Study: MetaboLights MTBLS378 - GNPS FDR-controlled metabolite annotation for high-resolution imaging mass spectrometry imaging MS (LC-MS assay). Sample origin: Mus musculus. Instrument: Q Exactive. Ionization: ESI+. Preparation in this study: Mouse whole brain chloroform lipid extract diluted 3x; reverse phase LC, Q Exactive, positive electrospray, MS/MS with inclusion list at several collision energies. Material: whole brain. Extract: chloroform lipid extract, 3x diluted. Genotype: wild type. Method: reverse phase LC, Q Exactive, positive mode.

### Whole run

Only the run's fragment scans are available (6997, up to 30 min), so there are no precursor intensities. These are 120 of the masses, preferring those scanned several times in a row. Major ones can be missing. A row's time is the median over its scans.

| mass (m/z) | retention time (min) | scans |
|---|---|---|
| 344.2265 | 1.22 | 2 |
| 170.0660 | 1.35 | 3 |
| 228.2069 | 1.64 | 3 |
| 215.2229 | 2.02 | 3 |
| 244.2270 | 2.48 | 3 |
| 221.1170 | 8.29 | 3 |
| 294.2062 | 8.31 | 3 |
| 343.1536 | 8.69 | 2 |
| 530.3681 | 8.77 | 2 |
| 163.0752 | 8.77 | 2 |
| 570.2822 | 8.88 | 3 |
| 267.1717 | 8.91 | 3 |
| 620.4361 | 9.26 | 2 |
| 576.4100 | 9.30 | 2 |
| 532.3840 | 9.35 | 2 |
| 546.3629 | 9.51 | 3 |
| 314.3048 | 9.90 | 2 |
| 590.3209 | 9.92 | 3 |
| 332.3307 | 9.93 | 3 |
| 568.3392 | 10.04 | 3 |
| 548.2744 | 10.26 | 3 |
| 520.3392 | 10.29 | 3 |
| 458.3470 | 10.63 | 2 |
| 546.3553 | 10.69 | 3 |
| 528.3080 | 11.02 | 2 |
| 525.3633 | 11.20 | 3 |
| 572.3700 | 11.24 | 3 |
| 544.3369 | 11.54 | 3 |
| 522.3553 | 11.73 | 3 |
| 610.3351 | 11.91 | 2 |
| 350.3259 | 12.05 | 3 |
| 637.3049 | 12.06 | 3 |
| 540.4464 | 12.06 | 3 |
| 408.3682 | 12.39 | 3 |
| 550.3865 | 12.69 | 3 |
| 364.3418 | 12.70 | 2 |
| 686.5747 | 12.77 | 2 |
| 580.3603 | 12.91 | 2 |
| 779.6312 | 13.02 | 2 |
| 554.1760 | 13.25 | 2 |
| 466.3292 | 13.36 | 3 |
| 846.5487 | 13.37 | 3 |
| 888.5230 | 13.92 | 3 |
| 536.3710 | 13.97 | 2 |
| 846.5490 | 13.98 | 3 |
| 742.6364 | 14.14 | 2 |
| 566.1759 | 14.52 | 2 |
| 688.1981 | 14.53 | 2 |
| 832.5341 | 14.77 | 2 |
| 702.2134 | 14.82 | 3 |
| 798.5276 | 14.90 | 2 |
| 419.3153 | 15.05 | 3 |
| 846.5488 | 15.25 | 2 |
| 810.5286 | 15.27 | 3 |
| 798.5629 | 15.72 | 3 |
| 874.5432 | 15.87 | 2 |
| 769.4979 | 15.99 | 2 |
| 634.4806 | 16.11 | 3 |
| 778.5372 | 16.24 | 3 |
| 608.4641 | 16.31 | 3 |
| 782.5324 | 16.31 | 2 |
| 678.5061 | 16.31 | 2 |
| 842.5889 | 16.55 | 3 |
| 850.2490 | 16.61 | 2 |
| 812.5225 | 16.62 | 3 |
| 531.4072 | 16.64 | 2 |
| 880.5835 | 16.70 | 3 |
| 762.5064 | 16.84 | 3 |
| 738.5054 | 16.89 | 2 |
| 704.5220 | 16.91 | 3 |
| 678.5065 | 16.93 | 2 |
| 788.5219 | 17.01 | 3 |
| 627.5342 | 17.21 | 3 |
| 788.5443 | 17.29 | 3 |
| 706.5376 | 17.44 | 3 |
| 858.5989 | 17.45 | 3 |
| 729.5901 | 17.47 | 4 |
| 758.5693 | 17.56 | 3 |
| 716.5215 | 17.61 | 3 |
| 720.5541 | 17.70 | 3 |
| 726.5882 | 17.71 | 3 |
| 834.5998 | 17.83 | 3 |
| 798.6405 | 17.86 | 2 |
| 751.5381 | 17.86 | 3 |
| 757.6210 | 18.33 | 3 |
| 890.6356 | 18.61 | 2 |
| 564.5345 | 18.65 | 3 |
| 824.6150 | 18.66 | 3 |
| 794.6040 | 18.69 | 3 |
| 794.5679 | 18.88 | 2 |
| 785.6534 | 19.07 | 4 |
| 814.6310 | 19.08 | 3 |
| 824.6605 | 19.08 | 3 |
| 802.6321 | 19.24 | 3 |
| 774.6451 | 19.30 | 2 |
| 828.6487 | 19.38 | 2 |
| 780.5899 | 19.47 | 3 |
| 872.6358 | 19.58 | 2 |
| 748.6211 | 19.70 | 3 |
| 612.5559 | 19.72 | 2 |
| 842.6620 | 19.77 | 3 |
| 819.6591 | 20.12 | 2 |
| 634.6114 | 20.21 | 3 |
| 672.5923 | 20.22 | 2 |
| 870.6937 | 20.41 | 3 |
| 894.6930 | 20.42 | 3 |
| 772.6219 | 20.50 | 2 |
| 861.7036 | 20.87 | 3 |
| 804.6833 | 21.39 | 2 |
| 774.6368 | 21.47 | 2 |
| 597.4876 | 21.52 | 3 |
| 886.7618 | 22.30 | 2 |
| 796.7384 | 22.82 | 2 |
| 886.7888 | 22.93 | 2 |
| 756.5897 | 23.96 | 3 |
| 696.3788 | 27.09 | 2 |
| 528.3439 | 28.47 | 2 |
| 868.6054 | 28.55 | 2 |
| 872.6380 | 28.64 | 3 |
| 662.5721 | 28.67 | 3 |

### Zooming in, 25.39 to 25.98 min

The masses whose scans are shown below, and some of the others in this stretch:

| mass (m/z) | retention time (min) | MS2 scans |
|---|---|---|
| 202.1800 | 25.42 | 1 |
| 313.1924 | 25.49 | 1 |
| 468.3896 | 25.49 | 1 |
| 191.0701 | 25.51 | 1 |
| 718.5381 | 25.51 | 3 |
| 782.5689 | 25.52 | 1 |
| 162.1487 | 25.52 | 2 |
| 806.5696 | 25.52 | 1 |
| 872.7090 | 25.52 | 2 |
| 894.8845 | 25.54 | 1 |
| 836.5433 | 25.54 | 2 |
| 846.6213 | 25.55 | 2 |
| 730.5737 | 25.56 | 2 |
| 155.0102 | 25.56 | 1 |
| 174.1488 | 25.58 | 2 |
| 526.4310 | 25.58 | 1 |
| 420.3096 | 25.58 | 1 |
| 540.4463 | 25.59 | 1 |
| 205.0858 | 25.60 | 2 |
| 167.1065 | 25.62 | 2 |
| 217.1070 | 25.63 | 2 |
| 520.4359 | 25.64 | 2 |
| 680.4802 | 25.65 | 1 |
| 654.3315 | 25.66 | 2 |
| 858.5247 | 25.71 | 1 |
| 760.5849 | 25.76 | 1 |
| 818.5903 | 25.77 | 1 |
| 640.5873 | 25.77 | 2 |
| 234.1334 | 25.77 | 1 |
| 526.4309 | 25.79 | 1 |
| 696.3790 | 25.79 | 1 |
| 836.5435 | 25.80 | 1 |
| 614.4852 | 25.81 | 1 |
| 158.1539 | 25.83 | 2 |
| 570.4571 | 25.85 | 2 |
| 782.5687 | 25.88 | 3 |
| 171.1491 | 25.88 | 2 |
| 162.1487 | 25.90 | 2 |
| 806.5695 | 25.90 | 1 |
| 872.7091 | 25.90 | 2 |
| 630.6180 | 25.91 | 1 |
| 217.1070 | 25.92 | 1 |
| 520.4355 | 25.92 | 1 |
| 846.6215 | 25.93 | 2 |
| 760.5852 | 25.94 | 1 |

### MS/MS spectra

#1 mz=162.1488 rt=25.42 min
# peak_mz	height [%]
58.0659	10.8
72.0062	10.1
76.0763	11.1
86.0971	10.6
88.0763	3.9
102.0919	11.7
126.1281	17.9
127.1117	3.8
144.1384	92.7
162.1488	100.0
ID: Composition C8H20NO2+; not identified further. (p = 0.99).
Annotated peaks:
- 162.1488 C8H20NO2+ precursor
- 144.1384 C8H18NO+ (H2O lost)
- 127.1117 C8H15O+ (H2O + NH3 lost)
- 126.1281 C8H16N+ (2 H2O lost)
- 102.0919 C5H12NO+ (C3H8O lost)
- 88.0763 C4H10NO+ (C4H10O lost)
- 86.0971 C5H12N+ (C3H8O2 lost)
- 76.0763 C3H10NO+ (C5H10O lost)
- 58.0659 C3H8N+

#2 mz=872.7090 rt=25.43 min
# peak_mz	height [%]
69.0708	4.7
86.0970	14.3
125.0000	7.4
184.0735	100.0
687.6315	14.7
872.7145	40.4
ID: [M+H]+ of PC 42:1, C50H98NO8P (rule-based lipid annotation). Only the total of carbons and double bonds is known.
Annotated peaks:
- 872.7145 C50H99NO8P+ precursor
- 687.6315 C45H83O4+
- 125.0000 C2H6O4P+
- 86.0970 C5H12N+
- 69.0708 C5H9+

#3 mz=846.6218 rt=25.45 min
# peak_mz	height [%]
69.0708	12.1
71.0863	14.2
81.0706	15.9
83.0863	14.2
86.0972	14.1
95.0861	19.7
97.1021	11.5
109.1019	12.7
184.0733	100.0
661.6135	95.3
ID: [M+H]+ of PS 40:1, C46H88NO10P (rule-based lipid annotation).
Annotated peaks:
- 661.6135 C43H81O4+
- 109.1019 C8H13+
- 97.1021 C7H13+
- 95.0861 C7H11+
- 83.0863 C6H11+
- 81.0706 C6H9+
- 71.0863 C5H11+
- 69.0708 C5H9+

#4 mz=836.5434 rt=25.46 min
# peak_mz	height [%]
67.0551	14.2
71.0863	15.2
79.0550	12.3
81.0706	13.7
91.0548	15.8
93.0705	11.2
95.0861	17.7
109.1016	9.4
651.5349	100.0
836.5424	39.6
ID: Fragments are those of a phosphatidylserine. Mass fits PS 40:6, C46H78NO10P, as [M+H]+.
Annotated peaks:
- 836.5424 C46H79NO10P+ precursor
- 109.1016 C8H13+
- 95.0861 C7H11+
- 93.0705 C7H9+
- 91.0548 C7H7+
- 81.0706 C6H9+
- 79.0550 C6H7+
- 71.0863 C5H11+
- 67.0551 C5H7+

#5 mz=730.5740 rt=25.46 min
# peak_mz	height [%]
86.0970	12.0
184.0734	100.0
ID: Composition C41H81NO7P+; not identified further. (p = 0.91).
Annotated peaks:
- 86.0970 C5H12N+

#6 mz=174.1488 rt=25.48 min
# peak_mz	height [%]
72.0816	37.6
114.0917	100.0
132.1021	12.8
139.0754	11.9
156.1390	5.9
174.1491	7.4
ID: C9H20NO2+; most likely C9H19NO2 as [M+H]+. No structure assigned. (p = 0.98).
Annotated peaks:
- 174.1491 C9H20NO2+ precursor
- 156.1390 C9H18NO+ (H2O lost)
- 132.1021 C6H14NO2+ (C3H6 lost)
- 114.0917 C6H12NO+ (C3H8O lost)
- 72.0816 C4H10N+
Structure candidates for C9H19NO2 [M+H]+, most likely first:
- CC(=O)CC(C)NC(C)(C)CO (in silico): 0.14
- other: 0.86

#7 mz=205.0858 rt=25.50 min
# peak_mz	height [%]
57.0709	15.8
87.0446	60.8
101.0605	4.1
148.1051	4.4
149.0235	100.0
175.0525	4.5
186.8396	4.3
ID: Likely Monobutyl phthalate, CCCCOC(=O)c1ccccc1C(=O)O or a close isomer (C12H14O4, [M+H-H2O]+). (p = 0.82).
Annotated peaks:
- 149.0235 C8H5O3+ (C4H8 lost)
- 101.0605 C5H9O2+
- 87.0446 C4H7O2+
- 57.0709 C4H9+
Structure candidates for C12H14O4 [M+H-H2O]+, most likely first:
- Monobutyl phthalate, CCCCOC(=O)c1ccccc1C(=O)O: 0.41
- other: 0.59

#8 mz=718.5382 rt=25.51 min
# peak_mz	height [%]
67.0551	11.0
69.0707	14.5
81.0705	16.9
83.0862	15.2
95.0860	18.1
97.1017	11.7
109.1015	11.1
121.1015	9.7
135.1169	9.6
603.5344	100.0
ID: Composition C39H77NO8P+; not identified further.

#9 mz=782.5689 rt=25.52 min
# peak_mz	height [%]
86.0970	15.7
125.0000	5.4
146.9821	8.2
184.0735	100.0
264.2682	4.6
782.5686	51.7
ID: Composition C42H82NNaO8P+; not identified further. (p = 0.95).
Annotated peaks:
- 782.5686 C42H82NNaO8P+ precursor
- 264.2682 C16H35NNa+
- 146.9821 C2H5NaO4P+
- 86.0970 C5H12N+

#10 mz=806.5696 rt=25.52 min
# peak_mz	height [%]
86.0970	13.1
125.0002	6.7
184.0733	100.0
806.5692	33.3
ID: Lipid: PC 38:6 (C46H80NO8P, [M+H]+).
Annotated peaks:
- 806.5692 C46H81NO8P+ precursor
- 125.0002 C2H6O4P+
- 86.0970 C5H12N+

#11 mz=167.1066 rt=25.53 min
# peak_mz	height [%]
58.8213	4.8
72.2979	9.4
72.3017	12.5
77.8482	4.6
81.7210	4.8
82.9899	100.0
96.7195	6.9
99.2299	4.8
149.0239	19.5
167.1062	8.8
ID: Ion formula probably C10H15O2+. This scan alone may not settle the call. Some main peaks are unassigned, so the spectrum may be mixed.

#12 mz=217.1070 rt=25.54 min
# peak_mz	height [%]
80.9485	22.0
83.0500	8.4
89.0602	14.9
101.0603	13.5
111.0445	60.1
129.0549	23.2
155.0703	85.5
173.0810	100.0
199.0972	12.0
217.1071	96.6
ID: Composition C10H17O5+; not identified further. (p = 0.99).
Annotated peaks:
- 217.1071 C10H17O5+ precursor
- 199.0972 C10H15O4+ (H2O lost)
- 173.0810 C8H13O4+ (C2H4O lost)
- 155.0703 C8H11O3+ (C2H6O2 lost)
- 129.0549 C6H9O3+ (C4H8O2 lost)
- 111.0445 C6H7O2+
- 101.0603 C5H9O2+
- 89.0602 C4H9O2+
- 83.0500 C5H7O+

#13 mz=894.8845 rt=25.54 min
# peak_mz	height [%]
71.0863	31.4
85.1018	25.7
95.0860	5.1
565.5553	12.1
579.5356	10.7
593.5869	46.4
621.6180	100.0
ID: Ion formula probably C57H116NO5+.
Annotated peaks:
- 621.6180 C41H81O3+
- 593.5869 C39H77O3+
- 95.0860 C7H11+
- 85.1018 C6H13+
- 71.0863 C5H11+

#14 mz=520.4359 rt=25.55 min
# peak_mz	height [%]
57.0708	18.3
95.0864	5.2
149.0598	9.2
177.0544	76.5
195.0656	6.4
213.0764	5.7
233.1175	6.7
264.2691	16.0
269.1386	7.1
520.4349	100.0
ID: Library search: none. No confident formula. By mass alone: 95.0864 C7H11+.

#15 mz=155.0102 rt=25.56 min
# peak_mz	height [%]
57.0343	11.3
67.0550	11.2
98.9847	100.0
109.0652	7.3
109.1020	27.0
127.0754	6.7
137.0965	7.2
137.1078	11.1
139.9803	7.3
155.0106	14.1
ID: Composition C3H8O5P+; not identified further. (p = 0.99).
Annotated peaks:
- 155.0106 C3H8O5P+ precursor
- 98.9847 H4O4P+ (C3H4O lost)
- 57.0343 C3H5O+ (H3PO4 lost)

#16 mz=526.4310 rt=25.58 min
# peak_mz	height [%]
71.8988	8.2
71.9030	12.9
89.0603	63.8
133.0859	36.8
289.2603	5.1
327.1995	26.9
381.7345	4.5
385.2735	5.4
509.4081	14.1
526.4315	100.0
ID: C27H60NO8+; most likely C27H56O8 as [M+NH4]+. No structure assigned. This scan alone may not settle the call. (p = 0.86).
Annotated peaks:
- 526.4315 C27H60NO8+ precursor
- 509.4081 C27H57O8+ (NH3 lost)

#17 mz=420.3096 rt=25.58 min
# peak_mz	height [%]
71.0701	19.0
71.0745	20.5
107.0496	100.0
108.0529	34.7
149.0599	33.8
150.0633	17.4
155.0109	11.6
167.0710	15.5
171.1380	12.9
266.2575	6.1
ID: Ion formula probably C25H42NO4+. (p = 0.50).
Annotated peaks:
- 171.1380 C10H19O2+
- 167.0710 C9H11O3+
- 149.0599 C9H9O2+
- 107.0496 C7H7O+

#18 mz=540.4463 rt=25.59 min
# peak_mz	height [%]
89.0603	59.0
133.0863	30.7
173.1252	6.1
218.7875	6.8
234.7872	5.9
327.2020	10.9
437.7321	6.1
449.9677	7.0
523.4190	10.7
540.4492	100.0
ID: Ion formula probably C28H62NO8+. The call may need more than this one scan. (p = 0.68).
Annotated peaks:
- 540.4492 C28H62NO8+ precursor
- 327.2020 C14H31O8+
Structure candidates for C28H58O8 [M+NH4]+, most likely first:
- Poly THF n7, OCCCCOCCCCOCCCCOCCCCOCCCCOCCCCOCCCCO: 0.14
- other: 0.86

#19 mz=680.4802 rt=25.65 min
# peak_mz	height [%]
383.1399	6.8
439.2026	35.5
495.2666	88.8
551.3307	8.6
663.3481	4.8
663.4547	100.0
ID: [M+NH4]+ of C42H63O4P, probably Tris(2,4-di-tert-butylphenyl)phosphate, CC(C)(C)c1ccc(OP(=O)(Oc2ccc(C(C)(C)C)cc2C(C)(C)C)Oc2ccc(C(C)(C)C)cc2C(C)(C)C)c(C(C)(C)C)c1. (p = 0.74).
Annotated peaks:
- 663.4547 C42H64O4P+ (NH3 lost)
- 551.3307 C34H48O4P+
- 495.2666 C30H40O4P+
Structure candidates for C42H63O4P [M+NH4]+, most likely first:
- Tris(2,4-di-tert-butylphenyl)phosphate, CC(C)(C)c1ccc(OP(=O)(Oc2ccc(C(C)(C)C)cc2C(C)(C)C)Oc2ccc(C(C)(C)C)cc2C(C)(C)C)c(C(C)(C)C)c1: 0.74
- other: 0.26

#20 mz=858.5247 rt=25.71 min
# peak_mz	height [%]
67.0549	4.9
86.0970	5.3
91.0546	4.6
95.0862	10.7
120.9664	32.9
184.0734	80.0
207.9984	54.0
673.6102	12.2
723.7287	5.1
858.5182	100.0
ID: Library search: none. No confident formula. By mass alone: 95.0862 C7H11+, 91.0546 C7H7+, 86.0970 C5H12N+, 67.0549 C5H7+.

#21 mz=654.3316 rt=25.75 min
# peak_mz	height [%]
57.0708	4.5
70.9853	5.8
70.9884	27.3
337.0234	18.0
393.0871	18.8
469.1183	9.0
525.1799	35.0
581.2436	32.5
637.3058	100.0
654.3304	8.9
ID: [M+NH4]+ of C33H50O8P2; best candidate, uncertain: CC(C)(C)c1ccc(OP2(=O)OCC3(CO2)COP(=O)(Oc2ccc(C(C)(C)C)cc2C(C)(C)C)OC3)c(C(C)(C)C)c1. (p = 0.64).
Annotated peaks:
- 654.3304 C33H54NO8P2+ precursor
- 637.3058 C33H51O8P2+ (NH3 lost)
- 581.2436 C29H43O8P2+ (C4H11N lost)
- 469.1183 C21H27O8P2+
- 393.0871 C15H23O8P2+
- 57.0708 C4H9+
Structure candidates for C33H50O8P2 [M+NH4]+, most likely first:
- CC(C)(C)c1ccc(OP2(=O)OCC3(CO2)COP(=O)(Oc2ccc(C(C)(C)C)cc2C(C)(C)C)OC3)c(C(C)(C)C)c1: 0.64
- other: 0.36

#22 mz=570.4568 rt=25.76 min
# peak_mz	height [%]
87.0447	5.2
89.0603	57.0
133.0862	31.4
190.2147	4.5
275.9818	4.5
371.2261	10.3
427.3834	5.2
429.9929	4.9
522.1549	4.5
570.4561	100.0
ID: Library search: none. No confident formula. By mass alone: 133.0862 C6H13O3+, 89.0603 C4H9O2+, 87.0447 C4H7O2+. Possible markers: 133.0862 (polyethylene glycol unit), 89.0603 (polyethylene glycol unit).

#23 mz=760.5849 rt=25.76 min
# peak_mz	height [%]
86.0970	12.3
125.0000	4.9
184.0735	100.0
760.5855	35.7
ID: PC 34:1, C42H82NO8P, [M+H]+; phosphatidylcholine by its class-specific fragments. Sum composition; the individual chains are not resolved.
Annotated peaks:
- 760.5855 C42H83NO8P+ precursor
- 125.0000 C2H6O4P+
- 86.0970 C5H12N+

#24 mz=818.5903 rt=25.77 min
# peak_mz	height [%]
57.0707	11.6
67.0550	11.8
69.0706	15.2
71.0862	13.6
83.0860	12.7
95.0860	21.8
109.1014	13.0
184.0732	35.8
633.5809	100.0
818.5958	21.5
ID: Fragments are those of a phosphatidylserine. Mass fits PS 38:1, C44H84NO10P, as [M+H]+.
Annotated peaks:
- 818.5958 C44H85NO10P+ precursor
- 109.1014 C8H13+
- 95.0860 C7H11+
- 83.0860 C6H11+
- 71.0862 C5H11+
- 69.0706 C5H9+
- 67.0550 C5H7+
- 57.0707 C4H9+

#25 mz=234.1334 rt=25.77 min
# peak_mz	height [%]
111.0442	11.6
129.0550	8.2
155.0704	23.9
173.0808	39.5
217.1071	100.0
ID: Composition C10H20NO5+; not identified further. (p = 1.00).
Annotated peaks:
- 217.1071 C10H17O5+ (NH3 lost)
- 173.0808 C8H13O4+ (C2H7NO lost)
- 155.0704 C8H11O3+
- 129.0550 C6H9O3+
- 111.0442 C6H7O2+

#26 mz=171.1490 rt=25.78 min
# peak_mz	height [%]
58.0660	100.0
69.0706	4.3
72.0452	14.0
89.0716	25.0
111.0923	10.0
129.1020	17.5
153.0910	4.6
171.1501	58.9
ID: Composition C9H19N2O+; not identified further. (p = 1.00).
Annotated peaks:
- 171.1501 C9H19N2O+ precursor
- 129.1020 C6H13N2O+ (C3H6 lost)
- 111.0923 C6H11N2+ (C3H8O lost)
- 89.0716 C3H9N2O+ (C6H10 lost)
- 72.0452 C3H6NO+ (C6H13N lost)
- 69.0706 C5H9+
- 58.0660 C3H8N+
Structure candidates for C9H18N2O [M+H]+, most likely first:
- 3-Cyclohexyl-1,1-dimethylurea, CN(C)C(=O)NC1CCCCC1: 0.11
- other: 0.89

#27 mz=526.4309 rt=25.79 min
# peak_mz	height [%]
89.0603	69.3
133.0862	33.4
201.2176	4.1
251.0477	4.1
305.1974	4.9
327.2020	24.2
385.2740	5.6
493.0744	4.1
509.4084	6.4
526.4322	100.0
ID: C27H60NO8+; most likely C27H56O8 as [M+NH4]+. No structure assigned. (p = 0.95). Likely class: Organooxygen compounds.
Annotated peaks:
- 526.4322 C27H60NO8+ precursor
- 509.4084 C27H57O8+ (NH3 lost)
- 327.2020 C14H31O8+
Structure candidates for C27H56O8 [M+NH4]+, most likely first:
- CCCCCCCCCCCCCOCCOCCOCCOCCOCCOCCOCCO: 0.19
- CCCCCCCCCCCC(C)OCCOCCOCCOCCOCCOCCOCCO (in silico): 0.10
- other: 0.71

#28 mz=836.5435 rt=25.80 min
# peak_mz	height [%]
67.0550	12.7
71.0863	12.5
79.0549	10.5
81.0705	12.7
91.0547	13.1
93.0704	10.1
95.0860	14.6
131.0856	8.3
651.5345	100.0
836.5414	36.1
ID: [M+H]+ of PS 40:6, C46H78NO10P (rule-based lipid annotation).
Annotated peaks:
- 836.5414 C46H79NO10P+ precursor
- 131.0856 C10H11+
- 95.0860 C7H11+
- 93.0704 C7H9+
- 91.0547 C7H7+
- 81.0705 C6H9+
- 79.0549 C6H7+
- 71.0863 C5H11+
- 67.0550 C5H7+

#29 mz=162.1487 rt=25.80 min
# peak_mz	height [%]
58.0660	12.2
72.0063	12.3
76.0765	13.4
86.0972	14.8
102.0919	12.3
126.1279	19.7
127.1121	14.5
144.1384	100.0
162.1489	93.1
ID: Composition C8H20NO2+; not identified further. (p = 0.99).
Annotated peaks:
- 162.1489 C8H20NO2+ precursor
- 144.1384 C8H18NO+ (H2O lost)
- 127.1121 C8H15O+ (H2O + NH3 lost)
- 126.1279 C8H16N+ (2 H2O lost)
- 102.0919 C5H12NO+ (C3H8O lost)
- 86.0972 C5H12N+ (C3H8O2 lost)
- 76.0765 C3H10NO+ (C5H10O lost)
- 58.0660 C3H8N+

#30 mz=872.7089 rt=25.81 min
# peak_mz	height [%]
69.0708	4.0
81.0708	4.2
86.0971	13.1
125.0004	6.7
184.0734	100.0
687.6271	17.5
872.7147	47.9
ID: [M+H]+ of PC 42:1, C50H98NO8P (rule-based lipid annotation).
Annotated peaks:
- 872.7147 C50H99NO8P+ precursor
- 125.0004 C2H6O4P+
- 86.0971 C5H12N+
- 81.0708 C6H9+
- 69.0708 C5H9+

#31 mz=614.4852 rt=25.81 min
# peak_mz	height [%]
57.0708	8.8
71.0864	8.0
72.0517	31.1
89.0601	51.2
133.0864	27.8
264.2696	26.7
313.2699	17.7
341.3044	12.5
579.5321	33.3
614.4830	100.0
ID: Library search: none. No confident formula. By mass alone: 133.0864 C6H13O3+, 89.0601 C4H9O2+, 71.0864 C5H11+, 57.0708 C4H9+. Possible markers: 133.0864 (polyethylene glycol unit), 89.0601 (polyethylene glycol unit).

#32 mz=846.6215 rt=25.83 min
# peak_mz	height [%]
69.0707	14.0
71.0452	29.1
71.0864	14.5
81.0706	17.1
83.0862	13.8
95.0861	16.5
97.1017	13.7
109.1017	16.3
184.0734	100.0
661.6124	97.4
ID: Level 3: PS 40:1 | C46H88NO10P | [M+H]+.
Annotated peaks:
- 109.1017 C8H13+
- 97.1017 C7H13+
- 95.0861 C7H11+
- 83.0862 C6H11+
- 81.0706 C6H9+
- 71.0864 C5H11+
- 69.0707 C5H9+

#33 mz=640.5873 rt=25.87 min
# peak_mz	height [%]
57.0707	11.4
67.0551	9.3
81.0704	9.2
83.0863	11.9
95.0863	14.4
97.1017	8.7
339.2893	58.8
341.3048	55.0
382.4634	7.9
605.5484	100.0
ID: The fragments point to diacylglycerol: DG 18:0_18:1, C39H74O5, [M+NH4]+.
Annotated peaks:
- 339.2893 C21H39O3+
- 97.1017 C7H13+
- 95.0863 C7H11+
- 83.0863 C6H11+
- 81.0704 C6H9+
- 67.0551 C5H7+
- 57.0707 C4H9+

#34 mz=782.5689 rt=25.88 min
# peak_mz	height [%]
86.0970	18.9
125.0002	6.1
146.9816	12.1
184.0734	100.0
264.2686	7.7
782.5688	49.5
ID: Composition C42H82NNaO8P+; not identified further. (p = 0.95).
Annotated peaks:
- 782.5688 C42H82NNaO8P+ precursor
- 264.2686 C18H34N+
- 146.9816 C2H5NaO4P+
- 86.0970 C5H12N+

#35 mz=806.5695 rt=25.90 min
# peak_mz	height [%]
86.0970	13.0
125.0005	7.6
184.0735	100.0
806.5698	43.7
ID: Level 3: PC 38:6 | C46H80NO8P | [M+H]+. Sum composition; the individual chains are not resolved.
Annotated peaks:
- 806.5698 C46H81NO8P+ precursor
- 125.0005 C2H6O4P+
- 86.0970 C5H12N+

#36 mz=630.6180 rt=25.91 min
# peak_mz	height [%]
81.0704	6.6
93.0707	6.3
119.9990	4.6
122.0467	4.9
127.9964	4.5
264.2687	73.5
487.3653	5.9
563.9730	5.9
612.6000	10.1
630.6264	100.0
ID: Level 3: Cer 18:1;O2/24:1 | C42H81NO3 | [M+H-H2O]+. Double-bond positions are not determined.
Annotated peaks:
- 630.6264 C42H80NO2+ precursor
- 264.2687 C18H34N+
- 93.0707 C7H9+
- 81.0704 C6H9+

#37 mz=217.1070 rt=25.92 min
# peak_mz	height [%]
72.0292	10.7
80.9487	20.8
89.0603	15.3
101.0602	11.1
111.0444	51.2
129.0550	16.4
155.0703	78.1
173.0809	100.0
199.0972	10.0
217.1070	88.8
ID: Composition C10H17O5+; not identified further. (p = 0.95).
Annotated peaks:
- 217.1070 C10H17O5+ precursor
- 199.0972 C10H15O4+ (H2O lost)
- 173.0809 C8H13O4+ (C2H4O lost)
- 155.0703 C8H11O3+ (C2H6O2 lost)
- 129.0550 C6H9O3+ (C4H8O2 lost)
- 111.0444 C6H7O2+
- 101.0602 C5H9O2+
- 89.0603 C4H9O2+

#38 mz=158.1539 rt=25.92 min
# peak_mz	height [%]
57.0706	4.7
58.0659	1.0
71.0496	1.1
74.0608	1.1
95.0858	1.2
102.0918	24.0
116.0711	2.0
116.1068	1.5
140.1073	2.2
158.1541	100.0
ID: C9H20NO+; most likely C9H19NO as [M+H]+. No structure assigned. (p = 0.95).
Annotated peaks:
- 158.1541 C9H20NO+ precursor
- 116.1068 C6H14NO+ (C3H6 lost)
- 102.0918 C5H12NO+ (C4H8 lost)
- 95.0858 C7H11+
- 74.0608 C3H8NO+ (C6H12 lost)
- 71.0496 C4H7O+ (C5H13N lost)
- 58.0659 C3H8N+
- 57.0706 C4H9+

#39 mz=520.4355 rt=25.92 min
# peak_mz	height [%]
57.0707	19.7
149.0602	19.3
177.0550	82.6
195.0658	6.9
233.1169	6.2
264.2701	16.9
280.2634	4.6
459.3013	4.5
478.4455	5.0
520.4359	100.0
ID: Composition C32H58NO4+; not identified further. (p = 1.00).
Annotated peaks:
- 520.4359 C32H58NO4+ precursor
- 264.2701 C18H34N+
- 195.0658 C10H11O4+
- 177.0550 C10H9O3+
- 149.0602 C9H9O2+
- 57.0707 C4H9+

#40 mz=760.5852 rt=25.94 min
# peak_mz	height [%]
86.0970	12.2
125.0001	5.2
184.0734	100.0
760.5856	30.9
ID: Level 3: PC 34:1 | C42H82NO8P | [M+H]+.
Annotated peaks:
- 760.5856 C42H83NO8P+ precursor
- 125.0001 C2H6O4P+
- 86.0970 C5H12N+

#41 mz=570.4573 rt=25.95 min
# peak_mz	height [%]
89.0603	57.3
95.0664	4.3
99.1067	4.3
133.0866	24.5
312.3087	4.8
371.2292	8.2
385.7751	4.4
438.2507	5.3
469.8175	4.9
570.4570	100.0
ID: C29H64NO9+; most likely C29H60O9 as [M+NH4]+. No structure assigned. (p = 0.91).
Annotated peaks:
- 570.4570 C29H64NO9+ precursor
- 371.2292 C16H35O9+
- 133.0866 C6H13O3+
- 89.0603 C4H9O2+
Structure candidates for C29H60O9 [M+NH4]+, most likely first:
- CCCCCCCCCCCC(C)OCCOCCOCCOCCOCCOCCOCCOCCO: 0.26
- CCCCCCCCCCCCCOCCOCCOCCOCCOCCOCCOCCOCCO: 0.14
- CCCCCCCCCCC(CC)OCCOCCOCCOCCOCCOCCOCCOCCO (in silico): 0.04
- CCCCCCC(CCCCCC)OCCOCCOCCOCCOCCOCCOCCOCCO (in silico): 0.03
- other: 0.53

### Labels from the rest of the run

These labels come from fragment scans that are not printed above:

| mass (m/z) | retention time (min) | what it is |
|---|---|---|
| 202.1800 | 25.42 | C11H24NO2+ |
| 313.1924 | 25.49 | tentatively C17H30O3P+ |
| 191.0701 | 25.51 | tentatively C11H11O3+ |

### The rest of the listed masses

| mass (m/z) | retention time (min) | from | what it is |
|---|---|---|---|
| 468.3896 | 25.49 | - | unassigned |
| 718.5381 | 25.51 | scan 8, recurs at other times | probably C39H77NO8P+ (perhaps background, or a peak's tail) |
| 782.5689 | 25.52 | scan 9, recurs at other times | C42H82NNaO8P+ (perhaps background, or a peak's tail) |
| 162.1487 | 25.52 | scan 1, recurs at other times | C8H20NO2+ (perhaps background, or a peak's tail) |
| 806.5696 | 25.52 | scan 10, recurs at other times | PC 38:6, C46H80NO8P [M+H]+ (perhaps background, or a peak's tail) |
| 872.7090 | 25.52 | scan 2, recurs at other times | PC 42:1, C50H98NO8P [M+H]+ (perhaps background, or a peak's tail) |
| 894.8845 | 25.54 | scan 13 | tentatively C57H116NO5+ |
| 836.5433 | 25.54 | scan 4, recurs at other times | PS 40:6, C46H78NO10P [M+H]+ (perhaps background, or a peak's tail) |
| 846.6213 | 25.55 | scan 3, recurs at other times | PS 40:1, C46H88NO10P [M+H]+ (perhaps background, or a peak's tail) |
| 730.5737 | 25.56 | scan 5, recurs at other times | C41H81NO7P+ (perhaps background, or a peak's tail) |
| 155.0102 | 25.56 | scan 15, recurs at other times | C3H8O5P+ (perhaps background, or a peak's tail) |
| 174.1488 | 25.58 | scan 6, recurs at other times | probably C9H19NO2 [M+H]+ (perhaps background, or a peak's tail) |
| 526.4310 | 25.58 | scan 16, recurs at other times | probably C27H56O8 [M+NH4]+ (perhaps background, or a peak's tail) |
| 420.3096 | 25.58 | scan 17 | tentatively C25H42NO4+ |
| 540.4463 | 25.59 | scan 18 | tentatively C28H62NO8+ |
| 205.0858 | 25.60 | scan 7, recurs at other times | likely Monobutyl phthalate or an isomer, C12H14O4 [M+H-H2O]+, usually a lab contaminant (perhaps background, or a peak's tail) |
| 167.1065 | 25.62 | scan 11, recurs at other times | tentatively C10H15O2+ (the spectrum may be mixed) (perhaps background, or a peak's tail) |
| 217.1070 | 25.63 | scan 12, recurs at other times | C10H17O5+ (perhaps background, or a peak's tail) |
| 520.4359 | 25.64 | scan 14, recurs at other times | unassigned (perhaps background, or a peak's tail) |
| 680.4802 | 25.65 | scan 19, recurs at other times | likely Tris(2,4-di-tert-butylphenyl)phosphate, C42H63O4P [M+NH4]+, usually a lab contaminant (perhaps background, or a peak's tail) |
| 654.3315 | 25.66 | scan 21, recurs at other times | tentatively CC(C)(C)c1ccc(OP2(=O)OCC3(CO2)COP(=O)(Oc2ccc(C(C)(C)C)cc2C(C)(C)C)OC3)c(C(C)(C)C)c1, C33H50O8P2 [M+NH4]+, usually a lab contaminant (perhaps background, or a peak's tail) |
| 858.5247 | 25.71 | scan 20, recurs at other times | unassigned (perhaps background, or a peak's tail) |
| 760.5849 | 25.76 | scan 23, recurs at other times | PC 34:1, C42H82NO8P [M+H]+ (perhaps background, or a peak's tail) |
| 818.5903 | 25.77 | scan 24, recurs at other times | PS 38:1, C44H84NO10P [M+H]+ (perhaps background, or a peak's tail) |
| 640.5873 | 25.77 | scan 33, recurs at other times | DG 18:0_18:1, C39H74O5 [M+NH4]+ (perhaps background, or a peak's tail) |
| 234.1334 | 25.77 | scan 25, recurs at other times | C10H20NO5+ (perhaps background, or a peak's tail) |
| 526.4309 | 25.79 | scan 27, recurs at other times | probably C27H56O8 [M+NH4]+ (perhaps background, or a peak's tail) |
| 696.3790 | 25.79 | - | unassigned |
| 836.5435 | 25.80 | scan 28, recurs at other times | PS 40:6, C46H78NO10P [M+H]+ (perhaps background, or a peak's tail) |
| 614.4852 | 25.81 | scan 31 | unassigned |
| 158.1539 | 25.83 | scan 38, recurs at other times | probably C9H19NO [M+H]+ (perhaps background, or a peak's tail) |
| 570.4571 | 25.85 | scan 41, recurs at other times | probably C29H60O9 [M+NH4]+ (perhaps background, or a peak's tail) |
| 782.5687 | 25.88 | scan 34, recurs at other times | C42H82NNaO8P+ (perhaps background, or a peak's tail) |
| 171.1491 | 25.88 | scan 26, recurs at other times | C9H19N2O+ (perhaps background, or a peak's tail) |
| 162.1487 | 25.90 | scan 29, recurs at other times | C8H20NO2+ (perhaps background, or a peak's tail) |
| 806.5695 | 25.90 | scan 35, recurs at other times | PC 38:6, C46H80NO8P [M+H]+ (perhaps background, or a peak's tail) |
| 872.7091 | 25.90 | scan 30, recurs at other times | PC 42:1, C50H98NO8P [M+H]+ (perhaps background, or a peak's tail) |
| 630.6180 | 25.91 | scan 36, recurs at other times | Cer 18:1;O2/24:1, C42H81NO3 [M+H-H2O]+ (perhaps background, or a peak's tail) |
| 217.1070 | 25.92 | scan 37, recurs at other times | C10H17O5+ (perhaps background, or a peak's tail) |
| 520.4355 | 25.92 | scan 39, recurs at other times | C32H58NO4+ (perhaps background, or a peak's tail) |
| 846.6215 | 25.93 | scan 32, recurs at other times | PS 40:1, C46H88NO10P [M+H]+ (perhaps background, or a peak's tail) |
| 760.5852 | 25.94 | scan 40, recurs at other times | PC 34:1, C42H82NO8P [M+H]+ (perhaps background, or a peak's tail) |